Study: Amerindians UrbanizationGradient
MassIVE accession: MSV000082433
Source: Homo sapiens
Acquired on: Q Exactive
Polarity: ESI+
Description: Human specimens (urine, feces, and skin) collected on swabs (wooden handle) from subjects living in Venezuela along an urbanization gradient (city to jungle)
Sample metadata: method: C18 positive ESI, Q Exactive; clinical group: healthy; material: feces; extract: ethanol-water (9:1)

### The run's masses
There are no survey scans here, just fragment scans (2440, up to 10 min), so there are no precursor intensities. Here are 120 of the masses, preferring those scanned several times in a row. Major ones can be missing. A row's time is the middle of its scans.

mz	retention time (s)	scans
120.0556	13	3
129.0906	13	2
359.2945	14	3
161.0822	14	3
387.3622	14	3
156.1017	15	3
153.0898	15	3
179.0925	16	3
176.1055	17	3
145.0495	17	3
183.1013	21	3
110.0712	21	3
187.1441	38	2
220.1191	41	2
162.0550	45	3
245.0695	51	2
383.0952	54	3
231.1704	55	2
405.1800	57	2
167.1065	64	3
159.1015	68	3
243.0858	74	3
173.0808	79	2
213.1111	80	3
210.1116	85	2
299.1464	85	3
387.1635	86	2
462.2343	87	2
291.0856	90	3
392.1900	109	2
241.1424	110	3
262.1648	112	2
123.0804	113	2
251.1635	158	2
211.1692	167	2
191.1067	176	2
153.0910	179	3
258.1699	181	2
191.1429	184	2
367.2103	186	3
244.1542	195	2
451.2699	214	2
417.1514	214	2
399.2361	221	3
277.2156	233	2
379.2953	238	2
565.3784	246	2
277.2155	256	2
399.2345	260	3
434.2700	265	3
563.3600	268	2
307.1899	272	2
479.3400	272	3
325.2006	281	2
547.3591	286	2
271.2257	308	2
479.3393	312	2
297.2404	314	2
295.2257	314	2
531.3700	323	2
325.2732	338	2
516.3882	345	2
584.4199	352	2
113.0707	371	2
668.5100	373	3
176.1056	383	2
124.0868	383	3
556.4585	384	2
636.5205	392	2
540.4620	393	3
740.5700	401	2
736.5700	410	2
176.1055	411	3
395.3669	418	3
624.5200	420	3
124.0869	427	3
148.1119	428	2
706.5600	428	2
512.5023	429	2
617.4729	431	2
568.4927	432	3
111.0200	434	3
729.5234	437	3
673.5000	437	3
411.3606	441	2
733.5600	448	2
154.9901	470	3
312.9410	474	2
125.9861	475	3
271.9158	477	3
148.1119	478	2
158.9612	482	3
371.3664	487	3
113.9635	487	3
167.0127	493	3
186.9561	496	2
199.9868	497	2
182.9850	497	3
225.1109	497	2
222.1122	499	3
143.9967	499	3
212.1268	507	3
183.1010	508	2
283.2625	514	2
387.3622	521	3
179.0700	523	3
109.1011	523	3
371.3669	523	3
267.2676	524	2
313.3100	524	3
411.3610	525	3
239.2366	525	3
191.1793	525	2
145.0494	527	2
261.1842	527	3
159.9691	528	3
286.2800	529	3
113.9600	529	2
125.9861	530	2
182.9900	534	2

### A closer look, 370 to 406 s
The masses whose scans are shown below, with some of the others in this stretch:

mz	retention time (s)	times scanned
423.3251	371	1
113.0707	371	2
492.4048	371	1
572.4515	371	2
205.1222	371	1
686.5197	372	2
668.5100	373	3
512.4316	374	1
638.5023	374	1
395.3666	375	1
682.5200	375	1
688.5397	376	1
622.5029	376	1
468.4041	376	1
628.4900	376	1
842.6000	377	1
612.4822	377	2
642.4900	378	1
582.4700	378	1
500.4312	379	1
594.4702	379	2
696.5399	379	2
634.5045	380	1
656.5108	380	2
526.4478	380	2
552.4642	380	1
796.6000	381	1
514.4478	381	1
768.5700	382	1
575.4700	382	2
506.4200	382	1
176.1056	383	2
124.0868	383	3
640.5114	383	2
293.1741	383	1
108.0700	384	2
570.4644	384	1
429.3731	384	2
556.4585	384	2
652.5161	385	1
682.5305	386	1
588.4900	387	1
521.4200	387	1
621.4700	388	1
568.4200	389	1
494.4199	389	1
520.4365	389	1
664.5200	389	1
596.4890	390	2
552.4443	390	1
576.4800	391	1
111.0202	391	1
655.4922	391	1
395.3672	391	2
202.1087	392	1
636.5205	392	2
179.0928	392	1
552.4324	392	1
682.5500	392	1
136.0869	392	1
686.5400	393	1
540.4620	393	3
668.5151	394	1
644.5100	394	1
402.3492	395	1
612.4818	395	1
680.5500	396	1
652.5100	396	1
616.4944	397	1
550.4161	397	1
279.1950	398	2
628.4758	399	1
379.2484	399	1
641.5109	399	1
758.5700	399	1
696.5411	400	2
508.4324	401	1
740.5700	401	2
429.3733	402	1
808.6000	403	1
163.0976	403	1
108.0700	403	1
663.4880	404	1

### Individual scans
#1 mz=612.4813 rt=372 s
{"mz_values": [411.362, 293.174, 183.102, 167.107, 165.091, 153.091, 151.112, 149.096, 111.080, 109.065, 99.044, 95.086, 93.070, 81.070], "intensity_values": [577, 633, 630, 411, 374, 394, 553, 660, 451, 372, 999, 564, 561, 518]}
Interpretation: Best ion formula, uncertain: C35H66NO7+.
Peaks:
- 293.174 C17H25O4+
- 183.102 C10H15O3+
- 167.107 C10H15O2+
- 165.091 C10H13O2+
- 153.091 C9H13O2+
- 151.112 C10H15O+
- 149.096 C10H13O+
- 111.080 C7H11O+
- 109.065 C7H9O+
- 99.044 C5H7O2+
- 95.086 C7H11+
- 93.070 C7H9+
- 81.070 C6H9+

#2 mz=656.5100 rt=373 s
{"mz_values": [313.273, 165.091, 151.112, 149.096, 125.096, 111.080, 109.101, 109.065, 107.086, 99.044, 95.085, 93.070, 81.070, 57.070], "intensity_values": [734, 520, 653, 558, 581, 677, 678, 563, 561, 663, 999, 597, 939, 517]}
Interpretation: Likely formula C37H66O8 ([M+NH4]+, ion C37H70NO8+). Class: Fatty Acyls.
Peaks:
- 313.273 C19H37O3+
- 165.091 C10H13O2+
- 151.112 C10H15O+
- 149.096 C10H13O+
- 111.080 C7H11O+
- 109.101 C8H13+
- 109.065 C7H9O+
- 107.086 C8H11+
- 99.044 C5H7O2+
- 95.085 C7H11+
- 93.070 C7H9+
- 81.070 C6H9+
- 57.070 C4H9+

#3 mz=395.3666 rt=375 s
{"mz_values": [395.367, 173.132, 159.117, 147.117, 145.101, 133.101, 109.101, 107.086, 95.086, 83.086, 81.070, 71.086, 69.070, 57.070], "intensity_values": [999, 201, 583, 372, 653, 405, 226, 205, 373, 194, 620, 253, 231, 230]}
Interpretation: Likely formula C29H50O2 ([M+H-2H2O]+, ion C29H47+). Class: Steroids and steroid derivatives.
Peaks:
- 395.367 C29H47+ (precursor)
- 173.132 C13H17+
- 159.117 C12H15+
- 147.117 C11H15+
- 145.101 C11H13+
- 109.101 C8H13+
- 107.086 C8H11+
- 95.086 C7H11+
- 83.086 C6H11+
- 81.070 C6H9+
- 71.086 C5H11+
- 69.070 C5H9+
- 57.070 C4H9+

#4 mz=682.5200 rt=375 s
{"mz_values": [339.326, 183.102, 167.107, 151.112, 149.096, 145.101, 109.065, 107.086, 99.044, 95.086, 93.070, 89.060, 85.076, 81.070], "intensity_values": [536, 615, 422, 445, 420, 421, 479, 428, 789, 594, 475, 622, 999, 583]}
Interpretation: Low-mass fragments fit 149.096 C10H13O+, 145.101 C11H13+, 109.065 C7H9O+, 107.086 C8H11+, 99.044 C5H7O2+, 95.086 C7H11+, 93.070 C7H9+, 89.060 C4H9O2+, 85.076 C4H9N2+, 81.070 C6H9+. Commonly read as 89.060 (polyethylene glycol unit), though other structures fit. Formula: undetermined. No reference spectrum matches.

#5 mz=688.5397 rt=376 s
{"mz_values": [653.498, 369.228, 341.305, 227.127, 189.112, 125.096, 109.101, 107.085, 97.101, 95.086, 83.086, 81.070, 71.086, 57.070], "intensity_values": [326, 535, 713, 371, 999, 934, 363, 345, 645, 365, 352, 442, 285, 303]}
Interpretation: Best ion formula, uncertain: C38H74NO9+.
Peaks:
- 653.498 C38H69O8+ loss of H2O + NH3
- 369.228 C20H33O6+
- 341.305 C21H41O3+
- 227.127 C12H19O4+
- 189.112 C9H17O4+
- 109.101 C8H13+
- 107.085 C8H11+
- 97.101 C7H13+
- 95.086 C7H11+
- 83.086 C6H11+
- 81.070 C6H9+
- 71.086 C5H11+
- 57.070 C4H9+

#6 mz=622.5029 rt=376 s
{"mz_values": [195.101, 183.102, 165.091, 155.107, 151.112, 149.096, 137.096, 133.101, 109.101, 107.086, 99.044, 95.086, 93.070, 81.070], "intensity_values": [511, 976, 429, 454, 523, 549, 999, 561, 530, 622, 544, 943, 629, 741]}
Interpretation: Best ion formula, uncertain: C37H68NO6+.
Peaks:
- 195.101 C11H15O3+
- 183.102 C10H15O3+
- 165.091 C10H13O2+
- 155.107 C9H15O2+
- 151.112 C10H15O+
- 149.096 C10H13O+
- 137.096 C9H13O+
- 109.101 C8H13+
- 107.086 C8H11+
- 99.044 C5H7O2+
- 95.086 C7H11+
- 93.070 C7H9+
- 81.070 C6H9+

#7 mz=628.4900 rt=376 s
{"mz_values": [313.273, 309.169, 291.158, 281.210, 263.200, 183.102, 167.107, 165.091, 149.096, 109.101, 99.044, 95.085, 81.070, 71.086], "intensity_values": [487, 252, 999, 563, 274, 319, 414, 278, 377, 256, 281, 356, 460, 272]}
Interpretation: Low-mass fragments fit 149.096 C10H13O+, 109.101 C8H13+, 99.044 C5H7O2+, 95.085 C7H11+, 81.070 C6H9+, 71.086 C5H11+. Candidate ion formulas, none certain: C39H66NO5+ 0.19. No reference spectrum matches.

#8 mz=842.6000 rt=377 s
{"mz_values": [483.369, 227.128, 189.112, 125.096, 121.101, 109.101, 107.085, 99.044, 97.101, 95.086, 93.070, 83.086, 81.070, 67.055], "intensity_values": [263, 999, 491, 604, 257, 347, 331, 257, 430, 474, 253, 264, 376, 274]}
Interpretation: Low-mass fragments fit 109.101 C8H13+, 107.085 C8H11+, 99.044 C5H7O2+, 97.101 C7H13+, 95.086 C7H11+, 93.070 C7H9+, 83.086 C6H11+, 81.070 C6H9+, 67.055 C5H7+. Formula: undetermined. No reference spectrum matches.

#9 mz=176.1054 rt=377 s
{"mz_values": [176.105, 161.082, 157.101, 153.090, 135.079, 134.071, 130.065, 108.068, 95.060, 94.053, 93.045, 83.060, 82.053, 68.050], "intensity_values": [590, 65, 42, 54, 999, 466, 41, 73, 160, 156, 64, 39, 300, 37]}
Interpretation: Low-mass fragments fit 134.071 C7H8N3+. Formula: undetermined. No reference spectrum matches.

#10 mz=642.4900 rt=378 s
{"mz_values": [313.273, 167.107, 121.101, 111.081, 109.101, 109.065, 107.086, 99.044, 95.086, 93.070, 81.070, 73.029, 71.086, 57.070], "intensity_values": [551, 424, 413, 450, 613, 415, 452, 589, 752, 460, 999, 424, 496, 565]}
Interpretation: Low-mass fragments fit 111.081 C7H11O+, 109.101 C8H13+, 109.065 C7H9O+, 107.086 C8H11+, 99.044 C5H7O2+, 95.086 C7H11+, 93.070 C7H9+, 81.070 C6H9+, 73.029 C3H5O2+, 71.086 C5H11+, 57.070 C4H9+. Candidate ion formulas, none certain: C43H64NO3+ 0.12. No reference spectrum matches.

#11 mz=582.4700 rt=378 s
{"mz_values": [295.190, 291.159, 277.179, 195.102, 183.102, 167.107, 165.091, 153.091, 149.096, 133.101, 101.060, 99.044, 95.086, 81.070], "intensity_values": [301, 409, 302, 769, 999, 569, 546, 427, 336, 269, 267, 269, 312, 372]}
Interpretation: Low-mass fragments fit 149.096 C10H13O+, 101.060 C5H9O2+, 99.044 C5H7O2+, 95.086 C7H11+, 81.070 C6H9+. Candidate ion formulas, none certain: C34H64NO6+ 0.43. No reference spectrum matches.

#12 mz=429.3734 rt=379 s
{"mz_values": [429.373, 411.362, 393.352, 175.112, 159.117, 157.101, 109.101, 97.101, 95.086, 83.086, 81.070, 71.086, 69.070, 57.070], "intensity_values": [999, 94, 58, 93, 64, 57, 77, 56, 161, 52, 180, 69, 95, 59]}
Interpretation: Tentatively CCC(CCC(C)C1CCC2C3C(=O)C=C4CC(O)CCC4(C)C3CCC12C)C(C)C or a related isomer (C29H48O2, [M+H]+). Class: Steroids and steroid derivatives.
Possible structures for C29H48O2 [M+H]+ (probability):
- CCC(CCC(C)C1CCC2C3C(=O)C=C4CC(O)CCC4(C)C3CCC12C)C(C)C: 40%
- Stigmastane-3,6-dione, CCC(CCC(C)C1CCC2C3CC(=O)C4CC(=O)CCC4(C)C3CCC12C)C(C)C: 8%
- CCC(CCC(C)C1CCC2C3C(C=O)=C4CC(O)CCC4(C)C3CCC12C)C(C)C: 4%
- CCC(CCC(C)C1CCC2C3C(=O)C(=O)C4CCCCC4(C)C3CCC12C)C(C)C: 3%
- not listed: 45%
Peaks:
- 429.373 C29H49O2+ (precursor)
- 411.362 C29H47O+ loss of H2O
- 393.352 C29H45+ loss of 2 H2O
- 175.112 C12H15O+
- 159.117 C12H15+
- 157.101 C12H13+
- 109.101 C8H13+
- 97.101 C7H13+
- 95.086 C7H11+
- 83.086 C6H11+
- 81.070 C6H9+
- 71.086 C5H11+
- 69.070 C5H9+
- 57.070 C4H9+

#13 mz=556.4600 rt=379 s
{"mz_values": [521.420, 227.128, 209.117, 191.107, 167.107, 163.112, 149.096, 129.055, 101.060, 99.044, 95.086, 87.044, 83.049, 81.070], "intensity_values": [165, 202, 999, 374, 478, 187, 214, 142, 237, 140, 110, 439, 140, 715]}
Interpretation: Likely formula C32H58O6 ([M+NH4]+, ion C32H62NO6+).
Peaks:
- 521.420 C32H57O5+ loss of H2O + NH3
- 227.128 C12H19O4+
- 209.117 C12H17O3+
- 191.107 C12H15O2+
- 167.107 C10H15O2+
- 163.112 C11H15O+
- 149.096 C10H13O+
- 129.055 C6H9O3+
- 101.060 C5H9O2+
- 99.044 C5H7O2+
- 95.086 C7H11+
- 87.044 C4H7O2+
- 83.049 C5H7O+
- 81.070 C6H9+

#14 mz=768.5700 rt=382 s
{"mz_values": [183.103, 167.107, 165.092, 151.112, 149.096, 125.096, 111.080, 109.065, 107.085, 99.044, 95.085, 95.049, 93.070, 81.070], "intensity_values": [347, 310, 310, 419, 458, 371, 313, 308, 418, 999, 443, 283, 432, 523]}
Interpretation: Low-mass fragments fit 165.092 C10H13O2+, 151.112 C10H15O+, 149.096 C10H13O+, 111.080 C7H11O+, 109.065 C7H9O+, 107.085 C8H11+, 99.044 C5H7O2+, 95.085 C7H11+, 95.049 C6H7O+, 93.070 C7H9+, 81.070 C6H9+. Formula: undetermined. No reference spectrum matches.

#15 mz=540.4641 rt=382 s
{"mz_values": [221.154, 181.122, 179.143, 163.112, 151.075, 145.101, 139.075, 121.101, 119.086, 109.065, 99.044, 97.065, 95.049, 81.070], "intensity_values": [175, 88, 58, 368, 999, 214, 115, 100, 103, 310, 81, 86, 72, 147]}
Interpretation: Low-mass fragments fit 163.112 C11H15O+, 145.101 C11H13+, 119.086 C9H11+, 109.065 C7H9O+, 99.044 C5H7O2+, 97.065 C6H9O+, 95.049 C6H7O+, 81.070 C6H9+. Candidate ion formulas, none certain: C32H62NO5+ 0.47. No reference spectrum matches.

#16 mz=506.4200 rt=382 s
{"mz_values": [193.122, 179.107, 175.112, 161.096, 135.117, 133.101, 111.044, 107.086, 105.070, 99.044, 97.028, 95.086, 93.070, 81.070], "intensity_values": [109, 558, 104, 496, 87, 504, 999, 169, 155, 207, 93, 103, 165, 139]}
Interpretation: Best ion formula, uncertain: C31H56NO4+.
Peaks:
- 193.122 C12H17O2+
- 179.107 C11H15O2+
- 175.112 C12H15O+
- 161.096 C11H13O+
- 111.044 C6H7O2+
- 107.086 C8H11+
- 105.070 C8H9+
- 99.044 C5H7O2+
- 97.028 C5H5O2+
- 95.086 C7H11+
- 93.070 C7H9+
- 81.070 C6H9+

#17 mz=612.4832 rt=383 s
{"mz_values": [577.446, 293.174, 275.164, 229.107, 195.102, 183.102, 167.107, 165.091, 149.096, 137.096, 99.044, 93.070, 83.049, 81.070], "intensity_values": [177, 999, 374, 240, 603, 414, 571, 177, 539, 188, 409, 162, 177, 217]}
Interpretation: Best ion formula, uncertain: C35H66NO7+.
Peaks:
- 577.446 C35H61O6+ loss of H2O + NH3
- 293.174 C17H25O4+
- 275.164 C17H23O3+
- 229.107 C11H17O5+
- 195.102 C11H15O3+
- 183.102 C10H15O3+
- 167.107 C10H15O2+
- 165.091 C10H13O2+
- 149.096 C10H13O+
- 137.096 C9H13O+
- 99.044 C5H7O2+
- 93.070 C7H9+
- 83.049 C5H7O+
- 81.070 C6H9+

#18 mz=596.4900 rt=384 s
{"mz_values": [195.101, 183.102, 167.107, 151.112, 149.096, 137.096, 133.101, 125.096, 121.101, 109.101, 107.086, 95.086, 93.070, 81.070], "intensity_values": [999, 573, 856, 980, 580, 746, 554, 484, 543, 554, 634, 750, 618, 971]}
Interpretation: Best ion formula, uncertain: C35H66NO6+. A better scan would help confirm this.
Peaks:
- 195.101 C11H15O3+
- 183.102 C10H15O3+
- 167.107 C10H15O2+
- 151.112 C10H15O+
- 149.096 C10H13O+
- 137.096 C9H13O+
- 109.101 C8H13+
- 107.086 C8H11+
- 95.086 C7H11+
- 93.070 C7H9+
- 81.070 C6H9+

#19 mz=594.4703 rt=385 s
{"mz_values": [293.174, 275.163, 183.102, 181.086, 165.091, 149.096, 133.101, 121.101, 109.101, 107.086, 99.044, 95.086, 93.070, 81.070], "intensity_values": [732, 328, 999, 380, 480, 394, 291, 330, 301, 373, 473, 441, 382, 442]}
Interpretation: Likely formula C35H60O6 ([M+NH4]+, ion C35H64NO6+). A better scan would help confirm this.
Peaks:
- 293.174 C17H25O4+
- 275.163 C17H23O3+
- 183.102 C10H15O3+
- 181.086 C10H13O3+
- 165.091 C10H13O2+
- 149.096 C10H13O+
- 109.101 C8H13+
- 107.086 C8H11+
- 99.044 C5H7O2+
- 95.086 C7H11+
- 93.070 C7H9+
- 81.070 C6H9+

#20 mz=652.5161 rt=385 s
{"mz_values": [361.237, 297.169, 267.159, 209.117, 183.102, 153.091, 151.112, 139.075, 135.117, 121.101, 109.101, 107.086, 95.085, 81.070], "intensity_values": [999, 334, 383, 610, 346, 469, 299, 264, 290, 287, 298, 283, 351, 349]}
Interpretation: Best ion formula, uncertain: C38H70NO7+. A better scan would help confirm this.
Peaks:
- 297.169 C16H25O5+
- 267.159 C15H23O4+
- 209.117 C12H17O3+
- 183.102 C10H15O3+
- 153.091 C9H13O2+
- 151.112 C10H15O+
- 139.075 C8H11O2+
- 109.101 C8H13+
- 107.086 C8H11+
- 95.085 C7H11+
- 81.070 C6H9+

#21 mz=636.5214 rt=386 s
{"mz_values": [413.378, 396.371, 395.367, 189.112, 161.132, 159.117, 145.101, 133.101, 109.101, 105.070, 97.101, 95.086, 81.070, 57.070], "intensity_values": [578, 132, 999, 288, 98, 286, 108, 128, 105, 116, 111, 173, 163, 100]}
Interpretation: Best ion formula, uncertain: C38H70NO6+.
Peaks:
- 413.378 C29H49O+
- 189.112 C9H17O4+
- 161.132 C12H17+
- 159.117 C12H15+
- 145.101 C11H13+
- 109.101 C8H13+
- 105.070 C8H9+
- 97.101 C7H13+
- 95.086 C7H11+
- 81.070 C6H9+
- 57.070 C4H9+

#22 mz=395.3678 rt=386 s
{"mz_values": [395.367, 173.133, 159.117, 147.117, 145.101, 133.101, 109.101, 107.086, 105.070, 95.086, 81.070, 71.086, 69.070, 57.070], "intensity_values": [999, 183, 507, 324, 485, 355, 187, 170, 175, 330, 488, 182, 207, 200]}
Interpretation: Likely formula C29H50O2 ([M+H-2H2O]+, ion C29H47+). Class: Steroids and steroid derivatives.
Peaks:
- 395.367 C29H47+ (precursor)
- 173.133 C13H17+
- 159.117 C12H15+
- 147.117 C11H15+
- 145.101 C11H13+
- 109.101 C8H13+
- 107.086 C8H11+
- 105.070 C8H9+
- 95.086 C7H11+
- 81.070 C6H9+
- 71.086 C5H11+
- 69.070 C5H9+
- 57.070 C4H9+

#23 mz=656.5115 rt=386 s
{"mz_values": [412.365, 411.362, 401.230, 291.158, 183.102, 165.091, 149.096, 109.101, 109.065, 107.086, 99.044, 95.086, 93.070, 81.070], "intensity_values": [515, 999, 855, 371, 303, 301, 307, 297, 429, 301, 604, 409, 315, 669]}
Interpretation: Likely formula C37H66O8 ([M+NH4]+, ion C37H70NO8+). A better scan would help confirm this.
Peaks:
- 291.158 C17H23O4+
- 183.102 C10H15O3+
- 165.091 C10H13O2+
- 149.096 C10H13O+
- 109.101 C8H13+
- 109.065 C7H9O+
- 107.086 C8H11+
- 99.044 C5H7O2+
- 95.086 C7H11+
- 93.070 C7H9+
- 81.070 C6H9+

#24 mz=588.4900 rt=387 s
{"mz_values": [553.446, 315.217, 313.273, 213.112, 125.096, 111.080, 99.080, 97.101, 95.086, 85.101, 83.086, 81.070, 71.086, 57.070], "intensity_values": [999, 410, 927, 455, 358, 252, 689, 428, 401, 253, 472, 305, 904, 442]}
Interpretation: Low-mass fragments fit 111.080 C7H11O+, 99.080 C6H11O+, 97.101 C7H13+, 95.086 C7H11+, 85.101 C6H13+, 83.086 C6H11+, 81.070 C6H9+, 71.086 C5H11+, 57.070 C4H9+. Formula: undetermined. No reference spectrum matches.

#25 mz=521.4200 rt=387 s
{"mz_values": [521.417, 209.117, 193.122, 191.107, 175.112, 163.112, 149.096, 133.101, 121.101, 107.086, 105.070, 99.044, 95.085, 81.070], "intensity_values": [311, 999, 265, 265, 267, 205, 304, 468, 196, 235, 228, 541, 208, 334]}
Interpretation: Appears at about the same time as scan 13, and together they fit one molecule, C32H58O6, as [M+NH4]+ there and [M+H-H2O]+ here. The ion is then C32H57O5+.
Peaks:
- 521.417 C32H57O5+ (precursor)
- 209.117 C12H17O3+
- 193.122 C12H17O2+
- 191.107 C12H15O2+
- 175.112 C12H15O+
- 163.112 C11H15O+
- 149.096 C10H13O+
- 107.086 C8H11+
- 105.070 C8H9+
- 99.044 C5H7O2+
- 95.085 C7H11+
- 81.070 C6H9+

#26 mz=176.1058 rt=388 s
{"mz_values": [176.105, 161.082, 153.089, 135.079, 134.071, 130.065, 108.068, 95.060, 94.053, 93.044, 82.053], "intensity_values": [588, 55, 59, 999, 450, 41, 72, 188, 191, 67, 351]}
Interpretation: Low-mass fragments fit 134.071 C7H8N3+. Formula: undetermined. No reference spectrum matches.

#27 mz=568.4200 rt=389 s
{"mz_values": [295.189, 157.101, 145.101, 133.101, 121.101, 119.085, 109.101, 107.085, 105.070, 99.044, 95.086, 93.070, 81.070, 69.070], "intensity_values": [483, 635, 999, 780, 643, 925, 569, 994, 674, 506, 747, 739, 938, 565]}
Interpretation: Precursor ion composition C32H58NO7+; no structure assigned.
Peaks:
- 295.189 C17H27O4+
- 157.101 C12H13+
- 145.101 C11H13+
- 119.085 C9H11+
- 109.101 C8H13+
- 107.085 C8H11+
- 105.070 C8H9+
- 99.044 C5H7O2+
- 95.086 C7H11+
- 93.070 C7H9+
- 81.070 C6H9+
- 69.070 C5H9+

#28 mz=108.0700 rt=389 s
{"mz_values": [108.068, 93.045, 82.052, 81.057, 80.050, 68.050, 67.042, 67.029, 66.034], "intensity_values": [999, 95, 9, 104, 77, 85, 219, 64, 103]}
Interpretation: Low-mass fragments fit 93.045 C5H5N2+, 80.050 C5H6N+, 68.050 C4H6N+, 67.029 C3H3N2+, 66.034 C4H4N+. Formula: undetermined. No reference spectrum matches.

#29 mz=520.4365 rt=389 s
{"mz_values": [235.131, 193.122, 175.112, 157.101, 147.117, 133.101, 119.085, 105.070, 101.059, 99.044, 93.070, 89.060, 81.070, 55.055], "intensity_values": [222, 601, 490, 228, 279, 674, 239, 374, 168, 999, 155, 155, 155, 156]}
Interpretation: Precursor ion composition C32H58NO4+; no structure assigned.
Peaks:
- 193.122 C12H17O2+
- 175.112 C12H15O+
- 157.101 C12H13+
- 147.117 C11H15+
- 119.085 C9H11+
- 105.070 C8H9+
- 101.059 C5H9O2+
- 99.044 C5H7O2+
- 93.070 C7H9+
- 81.070 C6H9+
- 55.055 C4H7+

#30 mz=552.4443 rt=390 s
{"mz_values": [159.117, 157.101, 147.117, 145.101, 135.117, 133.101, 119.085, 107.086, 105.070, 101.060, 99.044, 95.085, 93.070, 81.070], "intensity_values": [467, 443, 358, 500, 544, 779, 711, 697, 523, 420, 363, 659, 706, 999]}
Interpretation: Low-mass fragments fit 159.117 C12H15+, 157.101 C12H13+, 147.117 C11H15+, 145.101 C11H13+, 119.085 C9H11+, 107.086 C8H11+, 105.070 C8H9+, 101.060 C5H9O2+, 95.085 C7H11+, 93.070 C7H9+, 81.070 C6H9+. Candidate ion formulas, none certain: C29H62NO8+ 0.19. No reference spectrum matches.

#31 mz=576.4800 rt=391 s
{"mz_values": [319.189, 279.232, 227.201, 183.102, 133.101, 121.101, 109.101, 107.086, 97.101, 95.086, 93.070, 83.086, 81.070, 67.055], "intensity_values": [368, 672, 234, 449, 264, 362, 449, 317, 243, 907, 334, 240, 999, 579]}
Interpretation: Likely formula C32H62O7 ([M+NH4]+, ion C32H66NO7+). A better scan would help confirm this.
Possible structures for C32H62O7 [M+NH4]+ (probability):
- CCCCCCCCCCCC(=O)OCCOCCOCCOCCOC(=O)CCCCCCCCCCC: 46%
- not listed: 54%
Peaks:
- 279.232 C18H31O2+
- 227.201 C14H27O2+
- 183.102 C10H15O3+
- 109.101 C8H13+
- 107.086 C8H11+
- 97.101 C7H13+
- 95.086 C7H11+
- 93.070 C7H9+
- 83.086 C6H11+
- 81.070 C6H9+
- 67.055 C5H7+

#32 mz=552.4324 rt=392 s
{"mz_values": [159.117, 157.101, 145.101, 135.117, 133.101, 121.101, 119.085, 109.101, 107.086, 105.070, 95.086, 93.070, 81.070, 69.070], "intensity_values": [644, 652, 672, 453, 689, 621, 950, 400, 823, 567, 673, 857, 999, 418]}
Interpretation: Low-mass fragments fit 159.117 C12H15+, 157.101 C12H13+, 145.101 C11H13+, 119.085 C9H11+, 109.101 C8H13+, 107.086 C8H11+, 105.070 C8H9+, 95.086 C7H11+, 93.070 C7H9+, 81.070 C6H9+, 69.070 C5H9+. Formula: undetermined. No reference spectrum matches.

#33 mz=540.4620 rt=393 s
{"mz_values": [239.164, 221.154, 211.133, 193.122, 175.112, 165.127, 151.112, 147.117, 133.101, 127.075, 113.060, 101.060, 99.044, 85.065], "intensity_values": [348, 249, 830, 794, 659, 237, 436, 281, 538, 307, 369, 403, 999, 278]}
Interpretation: Best ion formula, uncertain: C32H62NO5+.
Peaks:
- 239.164 C14H23O3+
- 221.154 C14H21O2+
- 211.133 C12H19O3+
- 193.122 C12H17O2+
- 175.112 C12H15O+
- 165.127 C11H17O+
- 151.112 C10H15O+
- 147.117 C11H15+
- 127.075 C7H11O2+
- 113.060 C6H9O2+
- 101.060 C5H9O2+
- 99.044 C5H7O2+
- 85.065 C5H9O+

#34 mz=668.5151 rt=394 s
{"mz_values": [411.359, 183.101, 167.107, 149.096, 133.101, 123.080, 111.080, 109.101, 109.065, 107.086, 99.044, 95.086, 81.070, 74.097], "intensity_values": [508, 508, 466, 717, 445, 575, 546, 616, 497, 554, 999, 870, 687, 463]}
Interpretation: Low-mass fragments fit 149.096 C10H13O+, 109.101 C8H13+, 109.065 C7H9O+, 107.086 C8H11+, 99.044 C5H7O2+, 95.086 C7H11+, 81.070 C6H9+, 74.097 C4H12N+. Formula: undetermined. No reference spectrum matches.

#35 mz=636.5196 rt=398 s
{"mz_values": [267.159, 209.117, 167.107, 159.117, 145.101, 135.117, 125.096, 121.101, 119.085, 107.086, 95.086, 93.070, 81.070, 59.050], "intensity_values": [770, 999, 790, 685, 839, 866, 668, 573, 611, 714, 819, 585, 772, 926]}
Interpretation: Best ion formula, uncertain: C38H70NO6+. A better scan would help confirm this.
Peaks:
- 267.159 C15H23O4+
- 209.117 C12H17O3+
- 167.107 C10H15O2+
- 159.117 C12H15+
- 145.101 C11H13+
- 119.085 C9H11+
- 107.086 C8H11+
- 95.086 C7H11+
- 93.070 C7H9+
- 81.070 C6H9+
- 59.050 C3H7O+

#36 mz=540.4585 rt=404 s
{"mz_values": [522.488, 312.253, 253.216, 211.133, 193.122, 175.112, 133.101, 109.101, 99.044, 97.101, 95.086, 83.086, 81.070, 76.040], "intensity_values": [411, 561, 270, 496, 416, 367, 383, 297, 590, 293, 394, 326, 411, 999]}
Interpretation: Low-mass fragments fit 109.101 C8H13+, 99.044 C5H7O2+, 97.101 C7H13+, 95.086 C7H11+, 83.086 C6H11+, 81.070 C6H9+, 76.040 C2H6NO2+. Formula: undetermined. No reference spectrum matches.

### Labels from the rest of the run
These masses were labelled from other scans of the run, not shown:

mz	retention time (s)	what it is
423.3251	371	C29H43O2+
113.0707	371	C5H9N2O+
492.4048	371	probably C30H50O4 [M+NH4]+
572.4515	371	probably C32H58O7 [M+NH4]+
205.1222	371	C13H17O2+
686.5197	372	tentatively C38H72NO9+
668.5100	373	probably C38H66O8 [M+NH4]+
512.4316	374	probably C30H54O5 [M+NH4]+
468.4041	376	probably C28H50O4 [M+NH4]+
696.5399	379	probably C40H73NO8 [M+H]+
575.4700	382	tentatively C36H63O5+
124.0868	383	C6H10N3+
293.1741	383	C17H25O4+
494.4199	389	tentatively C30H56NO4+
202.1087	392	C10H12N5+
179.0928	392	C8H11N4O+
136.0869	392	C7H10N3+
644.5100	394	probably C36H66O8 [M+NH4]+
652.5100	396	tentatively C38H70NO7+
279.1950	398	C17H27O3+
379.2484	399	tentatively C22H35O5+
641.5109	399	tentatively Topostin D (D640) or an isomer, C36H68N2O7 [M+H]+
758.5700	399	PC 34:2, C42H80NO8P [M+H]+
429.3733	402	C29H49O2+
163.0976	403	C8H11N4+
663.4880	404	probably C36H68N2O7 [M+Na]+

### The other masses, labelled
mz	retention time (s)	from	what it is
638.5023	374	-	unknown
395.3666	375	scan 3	probably C29H50O2 [M+H-2H2O]+
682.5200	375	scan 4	unknown
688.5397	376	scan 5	tentatively C38H74NO9+
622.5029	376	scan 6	tentatively C37H68NO6+
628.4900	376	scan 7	unknown
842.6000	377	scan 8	unknown
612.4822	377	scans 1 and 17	tentatively C35H66NO7+
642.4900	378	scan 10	unknown
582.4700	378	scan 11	unknown
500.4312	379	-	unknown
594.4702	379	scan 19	probably C35H60O6 [M+NH4]+
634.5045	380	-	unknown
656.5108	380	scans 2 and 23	probably C37H66O8 [M+NH4]+
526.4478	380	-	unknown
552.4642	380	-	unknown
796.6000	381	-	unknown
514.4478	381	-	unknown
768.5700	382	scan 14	unknown
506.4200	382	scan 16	tentatively C31H56NO4+
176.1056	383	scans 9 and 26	unknown
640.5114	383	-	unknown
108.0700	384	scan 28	unknown
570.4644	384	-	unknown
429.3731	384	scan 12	tentatively CCC(CCC(C)C1CCC2C3C(=O)C=C4CC(O)CCC4(C)C3CCC12C)C(C)C or an isomer, C29H48O2 [M+H]+
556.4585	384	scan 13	probably C32H58O6 [M+NH4]+
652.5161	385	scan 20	tentatively C38H70NO7+
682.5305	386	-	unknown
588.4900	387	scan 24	unknown
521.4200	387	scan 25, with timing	probably [M+H-H2O]+ of the molecule that gives 556.4585 (C32H58O6)
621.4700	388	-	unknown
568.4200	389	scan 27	C32H58NO7+
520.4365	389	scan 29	C32H58NO4+
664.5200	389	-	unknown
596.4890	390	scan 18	tentatively C35H66NO6+
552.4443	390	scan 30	unknown
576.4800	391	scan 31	probably C32H62O7 [M+NH4]+
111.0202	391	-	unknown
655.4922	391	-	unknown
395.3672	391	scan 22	probably C29H50O2 [M+H-2H2O]+
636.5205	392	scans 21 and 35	tentatively C38H70NO6+
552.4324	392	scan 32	unknown
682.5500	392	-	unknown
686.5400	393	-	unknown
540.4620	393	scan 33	tentatively C32H62NO5+
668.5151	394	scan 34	unknown
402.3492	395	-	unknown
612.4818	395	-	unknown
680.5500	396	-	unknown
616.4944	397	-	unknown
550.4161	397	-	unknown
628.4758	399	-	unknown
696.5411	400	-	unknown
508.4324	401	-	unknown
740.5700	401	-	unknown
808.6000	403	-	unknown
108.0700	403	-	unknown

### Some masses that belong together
- At 384 s, 2 masses probably come from one molecule, C32H58O6: 556.4585 [M+NH4]+ and 521.4200 [M+H-H2O]+.